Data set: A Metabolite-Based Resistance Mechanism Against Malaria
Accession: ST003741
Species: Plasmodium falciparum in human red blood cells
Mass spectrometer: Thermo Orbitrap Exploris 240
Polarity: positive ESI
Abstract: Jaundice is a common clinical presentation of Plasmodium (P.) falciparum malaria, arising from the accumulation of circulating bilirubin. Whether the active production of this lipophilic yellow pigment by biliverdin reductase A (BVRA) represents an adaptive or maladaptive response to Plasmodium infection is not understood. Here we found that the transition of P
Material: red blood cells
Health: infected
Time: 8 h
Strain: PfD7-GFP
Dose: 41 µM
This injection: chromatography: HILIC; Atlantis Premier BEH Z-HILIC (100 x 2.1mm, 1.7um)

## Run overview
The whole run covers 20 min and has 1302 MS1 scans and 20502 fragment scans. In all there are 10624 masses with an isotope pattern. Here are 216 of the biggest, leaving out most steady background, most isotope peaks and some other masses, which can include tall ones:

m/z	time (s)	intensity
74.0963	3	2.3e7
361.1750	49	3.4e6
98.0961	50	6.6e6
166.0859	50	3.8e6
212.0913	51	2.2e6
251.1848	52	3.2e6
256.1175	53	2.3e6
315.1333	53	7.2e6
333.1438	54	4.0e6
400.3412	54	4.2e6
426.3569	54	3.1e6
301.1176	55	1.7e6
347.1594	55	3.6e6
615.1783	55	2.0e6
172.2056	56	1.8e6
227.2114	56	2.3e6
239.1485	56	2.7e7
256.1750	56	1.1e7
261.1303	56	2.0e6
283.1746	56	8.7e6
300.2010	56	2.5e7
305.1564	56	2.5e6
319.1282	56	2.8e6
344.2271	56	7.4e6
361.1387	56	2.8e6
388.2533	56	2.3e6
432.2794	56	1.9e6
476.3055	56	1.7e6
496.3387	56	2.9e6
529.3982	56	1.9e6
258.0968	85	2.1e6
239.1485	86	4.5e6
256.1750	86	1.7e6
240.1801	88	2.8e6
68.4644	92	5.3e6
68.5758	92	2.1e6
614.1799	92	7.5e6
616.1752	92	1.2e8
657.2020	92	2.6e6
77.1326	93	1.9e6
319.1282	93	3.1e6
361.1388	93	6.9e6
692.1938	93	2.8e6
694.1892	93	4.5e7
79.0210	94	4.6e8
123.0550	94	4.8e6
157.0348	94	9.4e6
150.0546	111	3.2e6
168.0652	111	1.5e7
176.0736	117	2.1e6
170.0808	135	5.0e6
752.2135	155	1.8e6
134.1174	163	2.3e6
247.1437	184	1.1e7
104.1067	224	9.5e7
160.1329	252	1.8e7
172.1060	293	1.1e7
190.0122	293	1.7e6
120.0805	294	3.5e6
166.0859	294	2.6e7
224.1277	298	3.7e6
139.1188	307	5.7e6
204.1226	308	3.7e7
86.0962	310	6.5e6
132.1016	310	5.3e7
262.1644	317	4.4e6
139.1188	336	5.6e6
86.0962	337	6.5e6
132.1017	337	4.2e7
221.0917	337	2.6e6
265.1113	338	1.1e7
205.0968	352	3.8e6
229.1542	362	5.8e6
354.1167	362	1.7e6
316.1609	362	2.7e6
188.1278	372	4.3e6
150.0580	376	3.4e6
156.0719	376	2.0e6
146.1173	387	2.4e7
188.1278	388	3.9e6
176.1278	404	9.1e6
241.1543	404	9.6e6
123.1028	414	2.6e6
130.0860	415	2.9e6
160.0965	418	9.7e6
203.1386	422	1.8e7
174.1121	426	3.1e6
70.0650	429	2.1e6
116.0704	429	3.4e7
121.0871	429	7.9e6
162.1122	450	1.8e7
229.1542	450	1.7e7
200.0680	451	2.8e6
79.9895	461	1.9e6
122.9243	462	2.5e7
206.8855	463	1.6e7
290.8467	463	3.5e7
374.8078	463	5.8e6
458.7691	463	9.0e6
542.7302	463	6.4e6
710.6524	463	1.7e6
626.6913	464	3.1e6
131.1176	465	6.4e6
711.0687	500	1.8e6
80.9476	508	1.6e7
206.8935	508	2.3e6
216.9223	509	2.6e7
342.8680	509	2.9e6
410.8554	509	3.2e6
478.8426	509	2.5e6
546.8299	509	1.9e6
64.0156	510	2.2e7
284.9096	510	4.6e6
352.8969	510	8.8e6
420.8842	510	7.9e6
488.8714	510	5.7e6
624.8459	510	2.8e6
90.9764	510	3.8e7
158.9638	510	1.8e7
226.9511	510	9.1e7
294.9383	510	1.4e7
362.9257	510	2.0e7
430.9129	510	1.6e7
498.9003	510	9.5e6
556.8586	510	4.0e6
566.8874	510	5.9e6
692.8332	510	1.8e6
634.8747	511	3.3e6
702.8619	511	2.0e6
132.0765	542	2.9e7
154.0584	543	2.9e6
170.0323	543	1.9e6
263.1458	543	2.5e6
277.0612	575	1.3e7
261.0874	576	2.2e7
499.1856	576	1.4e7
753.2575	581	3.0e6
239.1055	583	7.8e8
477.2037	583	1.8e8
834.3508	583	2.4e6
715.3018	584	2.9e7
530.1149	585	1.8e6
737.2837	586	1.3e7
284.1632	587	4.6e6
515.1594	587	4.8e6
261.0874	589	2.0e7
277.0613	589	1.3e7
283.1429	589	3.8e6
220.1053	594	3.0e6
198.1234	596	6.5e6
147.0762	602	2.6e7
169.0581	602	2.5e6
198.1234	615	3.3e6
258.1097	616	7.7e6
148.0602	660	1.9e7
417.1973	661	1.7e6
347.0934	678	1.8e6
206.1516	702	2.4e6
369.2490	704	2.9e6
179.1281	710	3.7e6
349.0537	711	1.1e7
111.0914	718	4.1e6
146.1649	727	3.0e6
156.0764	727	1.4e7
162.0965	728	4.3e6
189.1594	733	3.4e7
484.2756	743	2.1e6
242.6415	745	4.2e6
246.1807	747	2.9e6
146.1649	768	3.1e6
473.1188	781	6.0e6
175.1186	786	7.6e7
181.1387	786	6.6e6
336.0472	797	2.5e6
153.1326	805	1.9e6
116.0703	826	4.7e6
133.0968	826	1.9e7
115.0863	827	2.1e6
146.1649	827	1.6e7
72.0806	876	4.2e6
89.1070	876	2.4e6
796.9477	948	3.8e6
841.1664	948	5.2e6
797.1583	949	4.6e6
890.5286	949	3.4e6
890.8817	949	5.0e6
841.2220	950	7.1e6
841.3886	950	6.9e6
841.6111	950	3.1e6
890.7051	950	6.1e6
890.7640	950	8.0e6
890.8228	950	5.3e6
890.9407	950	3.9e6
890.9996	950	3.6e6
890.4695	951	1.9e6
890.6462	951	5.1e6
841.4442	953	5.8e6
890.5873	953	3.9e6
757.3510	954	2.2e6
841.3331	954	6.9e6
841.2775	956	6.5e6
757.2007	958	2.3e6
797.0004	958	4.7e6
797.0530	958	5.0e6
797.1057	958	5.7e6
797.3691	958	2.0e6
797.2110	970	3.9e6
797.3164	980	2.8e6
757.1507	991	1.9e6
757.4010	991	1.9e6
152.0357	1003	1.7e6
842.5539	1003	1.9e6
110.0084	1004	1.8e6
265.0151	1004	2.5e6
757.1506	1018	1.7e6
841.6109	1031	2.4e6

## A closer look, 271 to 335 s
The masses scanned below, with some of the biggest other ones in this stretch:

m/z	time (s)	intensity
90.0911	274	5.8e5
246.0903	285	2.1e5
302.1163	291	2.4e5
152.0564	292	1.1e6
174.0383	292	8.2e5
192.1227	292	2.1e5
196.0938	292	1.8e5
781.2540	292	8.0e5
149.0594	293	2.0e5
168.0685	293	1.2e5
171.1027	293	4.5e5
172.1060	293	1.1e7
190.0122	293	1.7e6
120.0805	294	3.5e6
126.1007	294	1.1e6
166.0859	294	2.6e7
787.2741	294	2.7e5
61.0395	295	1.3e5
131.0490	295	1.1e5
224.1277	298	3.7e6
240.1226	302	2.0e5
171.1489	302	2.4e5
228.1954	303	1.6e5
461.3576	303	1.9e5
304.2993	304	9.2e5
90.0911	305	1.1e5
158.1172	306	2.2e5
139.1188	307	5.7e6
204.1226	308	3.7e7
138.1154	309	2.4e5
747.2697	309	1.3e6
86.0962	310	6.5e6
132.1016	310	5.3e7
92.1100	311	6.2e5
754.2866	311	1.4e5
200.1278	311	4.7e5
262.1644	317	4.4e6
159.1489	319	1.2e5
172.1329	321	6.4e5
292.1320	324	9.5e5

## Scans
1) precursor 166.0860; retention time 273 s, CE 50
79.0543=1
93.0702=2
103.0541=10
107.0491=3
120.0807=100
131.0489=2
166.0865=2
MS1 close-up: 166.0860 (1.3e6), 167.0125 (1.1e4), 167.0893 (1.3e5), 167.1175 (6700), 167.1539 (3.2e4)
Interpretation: Putatively Phenylalanine (C9H11NO2, [M+H]+): NC(Cc1ccccc1)C(=O)O. Compound class: Carboxylic acids and derivatives.
Annotated peaks:
79.0543 = C6H7+ (C3H5NO2 lost)
93.0702 = C7H9+ (C2H3NO2 lost)
103.0541 = C8H7+ (CH5NO2 lost)
107.0491 = C7H7O+ (C2H5NO lost)
120.0807 = C8H10N+ (CH2O2 lost)
131.0489 = C9H7O+ (H2O + NH3 lost)
166.0865 = C9H12NO2+ precursor

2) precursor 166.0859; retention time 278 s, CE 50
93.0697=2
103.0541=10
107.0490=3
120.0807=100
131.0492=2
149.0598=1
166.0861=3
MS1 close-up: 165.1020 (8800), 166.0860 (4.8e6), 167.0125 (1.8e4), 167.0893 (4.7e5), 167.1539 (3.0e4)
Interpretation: Ion formula C9H12NO2+; adduct and structure open. Estimated probability 1.00. Likely class: Carboxylic acids and derivatives.
Annotated peaks:
103.0541 = C8H7+ (CH5NO2 lost)
120.0807 = C8H10N+ (CH2O2 lost)
166.0861 = C9H12NO2+ precursor

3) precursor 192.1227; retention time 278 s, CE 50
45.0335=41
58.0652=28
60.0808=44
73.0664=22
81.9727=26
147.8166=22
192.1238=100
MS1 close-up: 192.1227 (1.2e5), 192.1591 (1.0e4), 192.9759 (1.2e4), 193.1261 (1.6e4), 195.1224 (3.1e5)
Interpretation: Ion formula C8H18NO4+; adduct and structure open. Estimated probability 1.00.
Annotated peaks:
45.0335 = C2H5O+
58.0652 = C3H8N+
60.0808 = C3H10N+
192.1238 = C8H18NO4+ precursor

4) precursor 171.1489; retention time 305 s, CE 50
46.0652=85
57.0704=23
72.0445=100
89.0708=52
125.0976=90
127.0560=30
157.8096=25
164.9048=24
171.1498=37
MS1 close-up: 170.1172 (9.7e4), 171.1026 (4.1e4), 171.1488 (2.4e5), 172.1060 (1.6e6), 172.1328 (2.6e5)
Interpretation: C9H19N2O+; most likely C9H18N2O as [M+H]+. No structure assigned. Estimated probability 0.96. Likely class: Organic carbonic acids and derivatives.
Candidates for C9H18N2O [M+H]+, with the chance of each:
33% 3-Cyclohexyl-1,1-dimethylurea, CN(C)C(=O)NC1CCCCC1
67% other
Annotated peaks:
46.0652 = C2H8N+
57.0704 = C4H9+
72.0445 = C3H6NO+ (C6H13N lost)
89.0708 = C3H9N2O+ (C6H10 lost)
171.1498 = C9H19N2O+ precursor

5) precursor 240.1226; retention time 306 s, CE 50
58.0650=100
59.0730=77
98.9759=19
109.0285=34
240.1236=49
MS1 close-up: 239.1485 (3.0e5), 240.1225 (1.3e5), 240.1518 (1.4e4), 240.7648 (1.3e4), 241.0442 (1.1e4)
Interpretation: Ion formula C12H18NO4+; adduct and structure open. Estimated probability 0.98.
Annotated peaks:
58.0650 = C3H8N+
109.0285 = C6H5O2+
240.1236 = C12H18NO4+ precursor

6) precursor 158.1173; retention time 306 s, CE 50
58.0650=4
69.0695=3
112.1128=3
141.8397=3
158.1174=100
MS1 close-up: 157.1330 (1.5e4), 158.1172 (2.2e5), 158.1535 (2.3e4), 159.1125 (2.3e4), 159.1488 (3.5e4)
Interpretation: C8H16NO2+; most likely C8H15NO2 as [M+H]+. No structure assigned. Estimated probability 0.93.
Candidates for C8H15NO2 [M+H]+, with the chance of each:
37% azocane-2-carboxylic acid, O=C(O)C1CCCCCCN1
63% other
Annotated peaks:
58.0650 = C3H8N+
69.0695 = C5H9+ (C3H7NO2 lost)
112.1128 = C7H14N+ (CH2O2 lost)
158.1174 = C8H16NO2+ precursor

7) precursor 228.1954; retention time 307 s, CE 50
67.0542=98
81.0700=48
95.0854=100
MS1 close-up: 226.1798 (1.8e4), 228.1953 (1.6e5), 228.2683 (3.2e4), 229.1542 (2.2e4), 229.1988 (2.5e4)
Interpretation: Ion formula C13H26NO2+; adduct and structure open. Estimated probability 1.00.
Annotated peaks:
67.0542 = C5H7+
81.0700 = C6H9+
95.0854 = C7H11+

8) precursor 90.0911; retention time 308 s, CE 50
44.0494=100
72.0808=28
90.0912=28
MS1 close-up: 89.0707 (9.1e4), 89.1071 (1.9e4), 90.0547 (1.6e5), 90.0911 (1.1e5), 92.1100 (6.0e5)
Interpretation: C4H12NO+; most likely C4H11NO as [M+H]+. No structure assigned. Estimated probability 0.99. Likely class: Organonitrogen compounds.
Candidates for C4H11NO [M+H]+, with the chance of each:
38% Dimethylethanolamine, CN(C)CCO
12% 2-(ethylamino)ethanol, CCNCCO
4% 3-(methylamino)propan-1-ol, CNCCCO
46% other
Annotated peaks:
44.0494 = C2H6N+ (C2H6O lost)
72.0808 = C4H10N+ (H2O lost)
90.0912 = C4H12NO+ precursor

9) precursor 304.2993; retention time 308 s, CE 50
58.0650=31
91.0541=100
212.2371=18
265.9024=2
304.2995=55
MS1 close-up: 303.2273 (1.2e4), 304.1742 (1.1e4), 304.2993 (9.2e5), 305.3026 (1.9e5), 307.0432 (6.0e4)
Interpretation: Benzododecinium, CCCCCCCCCCCC[N+](C)(C)Cc1ccccc1 or a close isomer (C21H38N, [M]+). Estimated probability 0.97. Likely class: Benzene and substituted derivatives.
Annotated peaks:
58.0650 = C3H8N+
91.0541 = C7H7+
212.2371 = C14H30N+ (C7H8 lost)
304.2995 = C21H38N+ precursor

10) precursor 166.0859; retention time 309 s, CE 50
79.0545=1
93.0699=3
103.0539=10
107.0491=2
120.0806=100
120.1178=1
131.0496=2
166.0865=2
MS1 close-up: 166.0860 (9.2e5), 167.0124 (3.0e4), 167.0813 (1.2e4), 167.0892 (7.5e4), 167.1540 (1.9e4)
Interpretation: Neutral formula C9H11NO2 ([M+H]+); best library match Phenylalanine, SMILES NC(Cc1ccccc1)C(=O)O. (Carboxylic acids and derivatives).
Annotated peaks:
79.0545 = C6H7+ (C3H5NO2 lost)
93.0699 = C7H9+ (C2H3NO2 lost)
103.0539 = C8H7+ (CH5NO2 lost)
107.0491 = C7H7O+ (C2H5NO lost)
120.0806 = C8H10N+ (CH2O2 lost)
131.0496 = C9H7O+ (H2O + NH3 lost)
166.0865 = C9H12NO2+ precursor

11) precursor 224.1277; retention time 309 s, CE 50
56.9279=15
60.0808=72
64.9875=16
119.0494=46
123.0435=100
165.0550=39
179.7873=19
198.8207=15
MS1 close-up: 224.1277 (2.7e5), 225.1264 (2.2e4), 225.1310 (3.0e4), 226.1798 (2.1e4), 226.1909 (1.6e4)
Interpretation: Ion formula C12H18NO3+; adduct and structure open. Estimated probability 1.00. Likely class: Carboxylic acids and derivatives.
Annotated peaks:
60.0808 = C3H10N+
119.0494 = C8H7O+
123.0435 = C7H7O2+
165.0550 = C9H9O3+ (C3H9N lost)

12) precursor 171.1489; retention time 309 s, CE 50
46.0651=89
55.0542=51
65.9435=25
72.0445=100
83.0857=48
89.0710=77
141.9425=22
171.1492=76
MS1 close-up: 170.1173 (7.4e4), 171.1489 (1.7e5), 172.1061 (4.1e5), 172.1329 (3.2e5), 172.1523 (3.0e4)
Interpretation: [M+H]+ of C9H18N2O: 3-Cyclohexyl-1,1-dimethylurea, CN(C)C(=O)NC1CCCCC1. Estimated probability 0.92. Likely class: Organic carbonic acids and derivatives.
Candidates for C9H18N2O [M+H]+, with the chance of each:
92% 3-Cyclohexyl-1,1-dimethylurea, CN(C)C(=O)NC1CCCCC1
8% other
Annotated peaks:
46.0651 = C2H8N+
55.0542 = C4H7+
72.0445 = C3H6NO+ (C6H13N lost)
83.0857 = C6H11+ (C3H8N2O lost)
89.0710 = C3H9N2O+ (C6H10 lost)
171.1492 = C9H19N2O+ precursor

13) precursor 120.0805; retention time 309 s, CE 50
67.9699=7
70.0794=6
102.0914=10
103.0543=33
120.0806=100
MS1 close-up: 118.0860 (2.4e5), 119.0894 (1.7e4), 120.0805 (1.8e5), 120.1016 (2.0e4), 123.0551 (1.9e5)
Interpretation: This mass peaks at the same time as that of scan 1, which has this ion among its fragments, so it may be a piece broken off in the ion source. From this scan alone: Ion formula C8H10N+; adduct and structure open. Possibly formed in the source. Estimated probability 1.00.
Annotated peaks:
103.0543 = C8H7+ (NH3 lost)
120.0806 = C8H10N+ precursor

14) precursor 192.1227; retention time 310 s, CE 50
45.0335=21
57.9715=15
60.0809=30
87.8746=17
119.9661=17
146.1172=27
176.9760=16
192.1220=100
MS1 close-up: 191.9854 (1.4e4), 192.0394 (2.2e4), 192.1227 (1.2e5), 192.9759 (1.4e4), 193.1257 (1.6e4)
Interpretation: Ion formula C8H18NO4+; adduct and structure open. Estimated probability 0.92.
Annotated peaks:
45.0335 = C2H5O+
60.0809 = C3H10N+
146.1172 = C7H16NO2+ (CH2O2 lost)
192.1220 = C8H18NO4+ precursor

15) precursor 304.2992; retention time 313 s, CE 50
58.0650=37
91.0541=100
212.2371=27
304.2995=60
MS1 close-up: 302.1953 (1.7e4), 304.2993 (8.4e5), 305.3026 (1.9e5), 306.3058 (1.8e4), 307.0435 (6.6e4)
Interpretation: Benzododecinium, CCCCCCCCCCCC[N+](C)(C)Cc1ccccc1 or a close isomer (C21H38N, [M]+). Estimated probability 0.97. Likely class: Benzene and substituted derivatives.
Annotated peaks:
58.0650 = C3H8N+
91.0541 = C7H7+
212.2371 = C14H30N+ (C7H8 lost)
304.2995 = C21H38N+ precursor

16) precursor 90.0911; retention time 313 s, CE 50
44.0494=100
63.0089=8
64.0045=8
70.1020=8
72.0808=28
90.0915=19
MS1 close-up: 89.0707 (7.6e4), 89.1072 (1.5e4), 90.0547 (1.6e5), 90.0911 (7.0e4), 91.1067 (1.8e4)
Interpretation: C4H12NO+; most likely C4H11NO as [M+H]+. No structure assigned. Estimated probability 0.92.
Candidates for C4H11NO [M+H]+, with the chance of each:
11% Dimethylethanolamine, CN(C)CCO
89% other
Annotated peaks:
44.0494 = C2H6N+ (C2H6O lost)
72.0808 = C4H10N+ (H2O lost)
90.0915 = C4H12NO+ precursor

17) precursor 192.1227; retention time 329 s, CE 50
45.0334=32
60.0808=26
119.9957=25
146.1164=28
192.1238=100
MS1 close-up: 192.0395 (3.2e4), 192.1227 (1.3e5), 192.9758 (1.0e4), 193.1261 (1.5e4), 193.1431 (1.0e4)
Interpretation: Ion formula C8H18NO4+; adduct and structure open. Estimated probability 0.93. Likely class: Carboxylic acids and derivatives.
Annotated peaks:
45.0334 = C2H5O+
60.0808 = C3H10N+
146.1164 = C7H16NO2+ (CH2O2 lost)
192.1238 = C8H18NO4+ precursor

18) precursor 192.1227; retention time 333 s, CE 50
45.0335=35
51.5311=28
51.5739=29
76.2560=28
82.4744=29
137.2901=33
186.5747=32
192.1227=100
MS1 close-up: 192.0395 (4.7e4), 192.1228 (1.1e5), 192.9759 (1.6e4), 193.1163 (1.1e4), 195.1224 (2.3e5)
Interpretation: Ion formula C8H18NO4+; adduct and structure open. This scan alone may not settle the call. Some main peaks are unassigned, so the spectrum may be mixed.

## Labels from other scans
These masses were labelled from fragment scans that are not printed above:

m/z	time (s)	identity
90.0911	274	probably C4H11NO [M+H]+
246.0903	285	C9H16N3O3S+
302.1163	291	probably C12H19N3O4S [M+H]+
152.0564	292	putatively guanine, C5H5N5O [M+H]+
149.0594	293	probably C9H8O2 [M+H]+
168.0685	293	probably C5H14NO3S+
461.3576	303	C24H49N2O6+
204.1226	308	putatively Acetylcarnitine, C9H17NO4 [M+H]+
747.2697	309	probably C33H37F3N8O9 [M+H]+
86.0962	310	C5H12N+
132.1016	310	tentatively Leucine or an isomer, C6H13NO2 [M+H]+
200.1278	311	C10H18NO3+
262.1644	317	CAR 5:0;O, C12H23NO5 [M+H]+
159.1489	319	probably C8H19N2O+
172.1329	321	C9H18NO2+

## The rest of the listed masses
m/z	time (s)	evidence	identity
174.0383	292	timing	probably [M+Na]+ of the molecule that gives 152.0564 (putatively guanine)
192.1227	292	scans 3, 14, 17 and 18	C8H18NO4+
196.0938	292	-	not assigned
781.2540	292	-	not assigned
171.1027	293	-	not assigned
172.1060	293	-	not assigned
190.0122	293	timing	probably [M+K]+ of the molecule that gives 152.0564 (putatively guanine)
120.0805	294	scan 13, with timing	C8H10N+, probably an in-source fragment of the molecule that gives 166.0859 (putatively Phenylalanine)
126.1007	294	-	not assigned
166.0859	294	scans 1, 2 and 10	putatively Phenylalanine, C9H11NO2 [M+H]+
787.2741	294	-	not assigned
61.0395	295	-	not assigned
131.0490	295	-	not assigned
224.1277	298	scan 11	C12H18NO3+
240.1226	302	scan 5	C12H18NO4+
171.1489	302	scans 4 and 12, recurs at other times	3-Cyclohexyl-1,1-dimethylurea, C9H18N2O [M+H]+ (perhaps background, or a peak's tail)
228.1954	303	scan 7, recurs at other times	C13H26NO2+ (perhaps background, or a peak's tail)
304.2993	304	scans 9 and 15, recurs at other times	Benzododecinium or an isomer, C21H38N [M]+, usually a lab contaminant (perhaps background, or a peak's tail)
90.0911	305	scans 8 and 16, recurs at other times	probably C4H11NO [M+H]+ (perhaps background, or a peak's tail)
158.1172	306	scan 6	probably C8H15NO2 [M+H]+
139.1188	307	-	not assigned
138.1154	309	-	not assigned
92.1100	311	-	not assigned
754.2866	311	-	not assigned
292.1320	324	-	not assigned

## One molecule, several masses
- At 292 s, 3 masses probably come from one molecule, putatively guanine (C5H5N5O): 152.0564 [M+H]+, 174.0383 [M+Na]+ and 190.0122 [M+K]+.
- At 294 s, 2 masses probably come from one molecule, putatively Phenylalanine (C9H11NO2): 166.0859 [M+H]+ and 120.0805 fragment.